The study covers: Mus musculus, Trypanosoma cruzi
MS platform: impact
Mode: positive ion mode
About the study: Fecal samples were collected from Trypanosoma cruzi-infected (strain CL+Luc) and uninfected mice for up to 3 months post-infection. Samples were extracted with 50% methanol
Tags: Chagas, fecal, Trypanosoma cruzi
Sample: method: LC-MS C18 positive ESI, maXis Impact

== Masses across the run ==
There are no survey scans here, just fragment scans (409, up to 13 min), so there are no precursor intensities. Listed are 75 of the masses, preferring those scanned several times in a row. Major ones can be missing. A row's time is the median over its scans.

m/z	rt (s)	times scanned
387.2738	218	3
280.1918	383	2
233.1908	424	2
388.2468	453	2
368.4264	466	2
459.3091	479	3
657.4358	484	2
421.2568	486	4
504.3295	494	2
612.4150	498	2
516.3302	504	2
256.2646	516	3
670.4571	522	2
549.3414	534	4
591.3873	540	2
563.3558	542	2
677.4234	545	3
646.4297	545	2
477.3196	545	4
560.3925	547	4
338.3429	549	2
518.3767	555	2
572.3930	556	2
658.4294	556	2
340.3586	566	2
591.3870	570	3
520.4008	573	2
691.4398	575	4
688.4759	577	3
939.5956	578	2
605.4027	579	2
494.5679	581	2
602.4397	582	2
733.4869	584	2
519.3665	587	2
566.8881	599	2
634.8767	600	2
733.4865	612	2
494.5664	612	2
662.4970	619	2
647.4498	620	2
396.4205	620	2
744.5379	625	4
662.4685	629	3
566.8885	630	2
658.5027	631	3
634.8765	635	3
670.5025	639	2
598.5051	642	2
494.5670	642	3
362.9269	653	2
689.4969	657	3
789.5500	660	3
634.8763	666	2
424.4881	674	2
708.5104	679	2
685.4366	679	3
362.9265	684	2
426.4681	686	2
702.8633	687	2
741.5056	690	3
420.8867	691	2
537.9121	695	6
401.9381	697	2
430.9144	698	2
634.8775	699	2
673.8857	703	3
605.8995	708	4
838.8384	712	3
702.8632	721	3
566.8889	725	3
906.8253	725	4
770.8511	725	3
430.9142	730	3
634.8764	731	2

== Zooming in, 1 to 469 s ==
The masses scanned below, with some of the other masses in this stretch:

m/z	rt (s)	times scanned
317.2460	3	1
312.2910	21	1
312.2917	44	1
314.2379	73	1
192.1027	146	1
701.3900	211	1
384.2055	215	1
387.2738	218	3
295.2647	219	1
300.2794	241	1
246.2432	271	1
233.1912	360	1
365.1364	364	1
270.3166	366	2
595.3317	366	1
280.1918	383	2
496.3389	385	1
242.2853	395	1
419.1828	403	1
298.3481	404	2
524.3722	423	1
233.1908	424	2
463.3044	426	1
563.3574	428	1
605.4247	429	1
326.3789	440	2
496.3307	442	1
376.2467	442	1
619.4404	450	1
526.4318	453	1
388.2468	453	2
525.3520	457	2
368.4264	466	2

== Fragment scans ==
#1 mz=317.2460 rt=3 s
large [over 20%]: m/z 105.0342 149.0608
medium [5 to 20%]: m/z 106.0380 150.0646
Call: The ion is C19H34NaO2+. Another ion of the same compound would help confirm this.

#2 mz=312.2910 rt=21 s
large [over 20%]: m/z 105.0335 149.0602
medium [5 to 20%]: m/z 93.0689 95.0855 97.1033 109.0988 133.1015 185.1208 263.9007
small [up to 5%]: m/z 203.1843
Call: Best ion formula, uncertain: C19H38NO2+.

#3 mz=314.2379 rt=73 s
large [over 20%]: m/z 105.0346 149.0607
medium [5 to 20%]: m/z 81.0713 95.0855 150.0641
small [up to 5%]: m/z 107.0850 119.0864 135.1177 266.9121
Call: Best ion formula, uncertain: C17H32NO4+. (p = 0.50).
Peaks: 149.0607 = C9H9O2+; 105.0346 = C7H5O+; 95.0855 = C7H11+; 81.0713 = C6H9+

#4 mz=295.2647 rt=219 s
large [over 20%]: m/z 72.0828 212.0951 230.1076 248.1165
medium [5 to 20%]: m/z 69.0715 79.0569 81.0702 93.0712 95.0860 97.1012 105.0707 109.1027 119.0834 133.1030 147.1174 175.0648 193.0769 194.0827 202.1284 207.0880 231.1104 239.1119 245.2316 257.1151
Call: Unassigned.

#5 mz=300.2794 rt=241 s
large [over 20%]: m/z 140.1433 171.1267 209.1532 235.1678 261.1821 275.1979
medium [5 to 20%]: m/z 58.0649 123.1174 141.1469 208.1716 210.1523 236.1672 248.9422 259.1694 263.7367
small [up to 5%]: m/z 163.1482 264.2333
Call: Not annotated.

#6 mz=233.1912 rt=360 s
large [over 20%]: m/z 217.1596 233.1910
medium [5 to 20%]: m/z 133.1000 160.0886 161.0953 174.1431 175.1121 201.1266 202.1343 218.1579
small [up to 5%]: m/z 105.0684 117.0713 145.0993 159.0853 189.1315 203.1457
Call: Candidate ion formulas, none certain: C16H25O+, score 0.65. If C16H25O+: fragment formulas: 217.1596 C15H21O+, 203.1457 C14H19O+, 175.1121 C12H15O+, 117.0713 C9H9+.

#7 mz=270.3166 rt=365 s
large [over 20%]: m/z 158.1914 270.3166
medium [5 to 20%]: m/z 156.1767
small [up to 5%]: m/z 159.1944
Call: [M]+ of C18H40N, probably Dimethyldioctylammonium, CCCCCCCC[N+](C)(C)CCCCCCCC. (p = 0.83). Likely class: Organonitrogen compounds.
Peaks: 270.3166 = C18H40N+ precursor; 158.1914 = C10H24N+ loss of C8H16; 156.1767 = C10H22N+ loss of C8H18
Candidates for C18H40N [M]+, with the chance of each: Dimethyldioctylammonium, CCCCCCCC[N+](C)(C)CCCCCCCC 0.83; none of these 0.17

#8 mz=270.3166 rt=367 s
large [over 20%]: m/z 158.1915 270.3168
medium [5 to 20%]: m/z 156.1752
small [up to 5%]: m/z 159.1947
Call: [M]+ of C18H40N, probably Dimethyldioctylammonium, CCCCCCCC[N+](C)(C)CCCCCCCC. (p = 0.83). Likely class: Organonitrogen compounds.
Peaks: 270.3168 = C18H40N+ precursor; 158.1915 = C10H24N+ loss of C8H16; 156.1752 = C10H22N+ loss of C8H18
Candidates for C18H40N [M]+, with the chance of each: Dimethyldioctylammonium, CCCCCCCC[N+](C)(C)CCCCCCCC 0.83; none of these 0.17

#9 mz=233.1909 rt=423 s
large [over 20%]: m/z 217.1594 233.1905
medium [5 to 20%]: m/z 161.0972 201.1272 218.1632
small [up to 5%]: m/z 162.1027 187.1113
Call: Likely formula C16H24O ([M+H]+, ion C16H25O+). (p = 0.79).
Peaks: 233.1905 = C16H25O+ precursor; 217.1594 = C15H21O+ loss of CH4; 161.0972 = C11H13O+ loss of C5H12
Candidates for C16H24O [M+H]+, with the chance of each: 1-(3,5-ditert-butylphenyl)ethanone, CC(=O)c1cc(C(C)(C)C)cc(C(C)(C)C)c1 0.10; none of these 0.90

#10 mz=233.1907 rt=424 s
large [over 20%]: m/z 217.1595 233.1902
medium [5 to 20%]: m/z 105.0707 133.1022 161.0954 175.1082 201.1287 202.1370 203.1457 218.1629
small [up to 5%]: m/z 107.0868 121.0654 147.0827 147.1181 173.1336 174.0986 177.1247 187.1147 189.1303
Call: Likely formula C16H24O ([M+H]+, ion C16H25O+). (p = 0.79).
Peaks: 233.1902 = C16H25O+ precursor; 217.1595 = C15H21O+ loss of CH4; 203.1457 = C14H19O+ loss of C2H6; 189.1303 = C13H17O+ loss of C3H8; 173.1336 = C13H17+ loss of C3H8O; 133.1022 = C10H13+ loss of C6H12O; 105.0707 = C8H9+ loss of C8H16O
Candidates for C16H24O [M+H]+, with the chance of each: 1-(3,5-ditert-butylphenyl)ethanone, CC(=O)c1cc(C(C)(C)C)cc(C(C)(C)C)c1 0.10; none of these 0.90

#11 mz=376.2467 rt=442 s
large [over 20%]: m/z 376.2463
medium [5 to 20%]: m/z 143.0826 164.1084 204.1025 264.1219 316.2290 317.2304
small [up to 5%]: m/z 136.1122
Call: Likely formula C20H35NO4 ([M+Na]+, ion C20H35NNaO4+). (p = 0.72).
Peaks: 376.2463 = C20H35NNaO4+ precursor; 264.1219 = C12H19NNaO4+ loss of C8H16; 164.1084 = C10H14NO+; 136.1122 = C9H14N+

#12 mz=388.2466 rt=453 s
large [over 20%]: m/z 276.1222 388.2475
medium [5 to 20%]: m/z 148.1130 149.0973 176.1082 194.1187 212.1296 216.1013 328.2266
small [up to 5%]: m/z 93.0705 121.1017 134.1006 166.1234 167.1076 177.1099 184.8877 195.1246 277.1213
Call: Neutral losses: C2H4O2 to 328.2266. Candidate ion formulas, none certain: C23H34NO4+, score 0.16; C18H34N3O6+, score 0.12.

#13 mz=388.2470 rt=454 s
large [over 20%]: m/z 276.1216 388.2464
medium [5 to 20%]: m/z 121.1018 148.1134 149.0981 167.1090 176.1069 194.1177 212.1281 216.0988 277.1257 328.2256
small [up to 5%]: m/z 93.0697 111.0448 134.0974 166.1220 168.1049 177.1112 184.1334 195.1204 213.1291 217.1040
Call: Neutral losses: C2H4O2 to 328.2256. Candidate ion formulas, none certain: C18H34N3O6+, score 0.13.

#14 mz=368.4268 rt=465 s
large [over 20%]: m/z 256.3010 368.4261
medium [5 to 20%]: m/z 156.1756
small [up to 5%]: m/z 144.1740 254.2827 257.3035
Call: [M]+ of C25H54N, probably methyltrioctylammonium, CCCCCCCC[N+](C)(CCCCCCCC)CCCCCCCC. (p = 0.79). Likely class: Organonitrogen compounds.
Peaks: 368.4261 = C25H54N+ precursor; 256.3010 = C17H38N+ loss of C8H16; 156.1756 = C10H22N+
Candidates for C25H54N [M]+, with the chance of each: methyltrioctylammonium, CCCCCCCC[N+](C)(CCCCCCCC)CCCCCCCC 0.79; none of these 0.21

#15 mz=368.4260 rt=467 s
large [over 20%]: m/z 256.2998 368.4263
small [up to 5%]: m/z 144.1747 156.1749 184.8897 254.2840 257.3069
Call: [M]+ of C25H54N, probably methyltrioctylammonium, CCCCCCCC[N+](C)(CCCCCCCC)CCCCCCCC. (p = 0.79). Likely class: Organonitrogen compounds.
Peaks: 368.4263 = C25H54N+ precursor; 256.2998 = C17H38N+ loss of C8H16; 254.2840 = C17H36N+ loss of C8H18; 156.1749 = C10H22N+; 144.1747 = C9H22N+
Candidates for C25H54N [M]+, with the chance of each: methyltrioctylammonium, CCCCCCCC[N+](C)(CCCCCCCC)CCCCCCCC 0.79; none of these 0.21

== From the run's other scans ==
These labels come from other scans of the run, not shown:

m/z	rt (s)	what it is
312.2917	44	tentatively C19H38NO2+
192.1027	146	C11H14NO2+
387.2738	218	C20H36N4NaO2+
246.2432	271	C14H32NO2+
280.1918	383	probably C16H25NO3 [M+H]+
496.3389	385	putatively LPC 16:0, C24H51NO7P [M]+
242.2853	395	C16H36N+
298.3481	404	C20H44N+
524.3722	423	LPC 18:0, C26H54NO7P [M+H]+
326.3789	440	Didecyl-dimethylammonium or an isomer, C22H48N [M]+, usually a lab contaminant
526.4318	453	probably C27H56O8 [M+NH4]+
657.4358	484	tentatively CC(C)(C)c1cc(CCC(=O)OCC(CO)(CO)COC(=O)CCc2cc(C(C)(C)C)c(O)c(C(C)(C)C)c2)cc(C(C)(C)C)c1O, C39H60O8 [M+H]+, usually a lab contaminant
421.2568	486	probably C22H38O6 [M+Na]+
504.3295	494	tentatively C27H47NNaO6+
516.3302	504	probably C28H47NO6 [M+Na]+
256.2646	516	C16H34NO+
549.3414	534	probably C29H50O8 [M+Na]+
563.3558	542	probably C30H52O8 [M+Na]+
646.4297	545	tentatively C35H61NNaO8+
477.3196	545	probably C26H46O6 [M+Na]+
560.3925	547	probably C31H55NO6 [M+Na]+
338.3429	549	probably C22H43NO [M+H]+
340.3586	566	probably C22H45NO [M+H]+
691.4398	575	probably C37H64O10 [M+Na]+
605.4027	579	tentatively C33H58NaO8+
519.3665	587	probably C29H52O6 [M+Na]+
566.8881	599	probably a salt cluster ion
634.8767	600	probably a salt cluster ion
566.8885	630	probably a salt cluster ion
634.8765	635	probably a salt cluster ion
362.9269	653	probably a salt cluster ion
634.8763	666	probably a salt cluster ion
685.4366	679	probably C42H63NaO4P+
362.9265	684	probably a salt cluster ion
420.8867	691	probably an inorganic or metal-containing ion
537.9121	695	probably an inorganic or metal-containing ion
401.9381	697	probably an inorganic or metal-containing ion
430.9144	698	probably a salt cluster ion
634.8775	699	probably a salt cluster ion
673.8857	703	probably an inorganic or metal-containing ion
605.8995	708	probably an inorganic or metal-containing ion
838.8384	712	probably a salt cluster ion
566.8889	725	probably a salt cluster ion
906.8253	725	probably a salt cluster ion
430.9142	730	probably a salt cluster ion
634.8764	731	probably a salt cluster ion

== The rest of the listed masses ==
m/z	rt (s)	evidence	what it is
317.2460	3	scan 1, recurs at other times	probably C19H34NaO2+ (perhaps background, or a peak's tail)
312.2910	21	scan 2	tentatively C19H38NO2+
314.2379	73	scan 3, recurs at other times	tentatively C17H32NO4+ (perhaps background, or a peak's tail)
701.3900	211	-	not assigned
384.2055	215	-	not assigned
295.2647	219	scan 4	not assigned
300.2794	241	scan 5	not assigned
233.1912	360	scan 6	not assigned
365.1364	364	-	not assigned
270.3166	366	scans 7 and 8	likely Dimethyldioctylammonium, C18H40N [M]+, usually a lab contaminant
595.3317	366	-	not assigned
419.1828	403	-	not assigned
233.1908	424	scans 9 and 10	probably C16H24O [M+H]+
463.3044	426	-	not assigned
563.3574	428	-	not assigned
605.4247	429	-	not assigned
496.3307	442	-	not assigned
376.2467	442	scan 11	probably C20H35NO4 [M+Na]+
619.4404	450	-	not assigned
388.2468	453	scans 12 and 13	not assigned
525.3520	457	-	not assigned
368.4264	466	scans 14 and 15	likely methyltrioctylammonium, C25H54N [M]+, usually a lab contaminant
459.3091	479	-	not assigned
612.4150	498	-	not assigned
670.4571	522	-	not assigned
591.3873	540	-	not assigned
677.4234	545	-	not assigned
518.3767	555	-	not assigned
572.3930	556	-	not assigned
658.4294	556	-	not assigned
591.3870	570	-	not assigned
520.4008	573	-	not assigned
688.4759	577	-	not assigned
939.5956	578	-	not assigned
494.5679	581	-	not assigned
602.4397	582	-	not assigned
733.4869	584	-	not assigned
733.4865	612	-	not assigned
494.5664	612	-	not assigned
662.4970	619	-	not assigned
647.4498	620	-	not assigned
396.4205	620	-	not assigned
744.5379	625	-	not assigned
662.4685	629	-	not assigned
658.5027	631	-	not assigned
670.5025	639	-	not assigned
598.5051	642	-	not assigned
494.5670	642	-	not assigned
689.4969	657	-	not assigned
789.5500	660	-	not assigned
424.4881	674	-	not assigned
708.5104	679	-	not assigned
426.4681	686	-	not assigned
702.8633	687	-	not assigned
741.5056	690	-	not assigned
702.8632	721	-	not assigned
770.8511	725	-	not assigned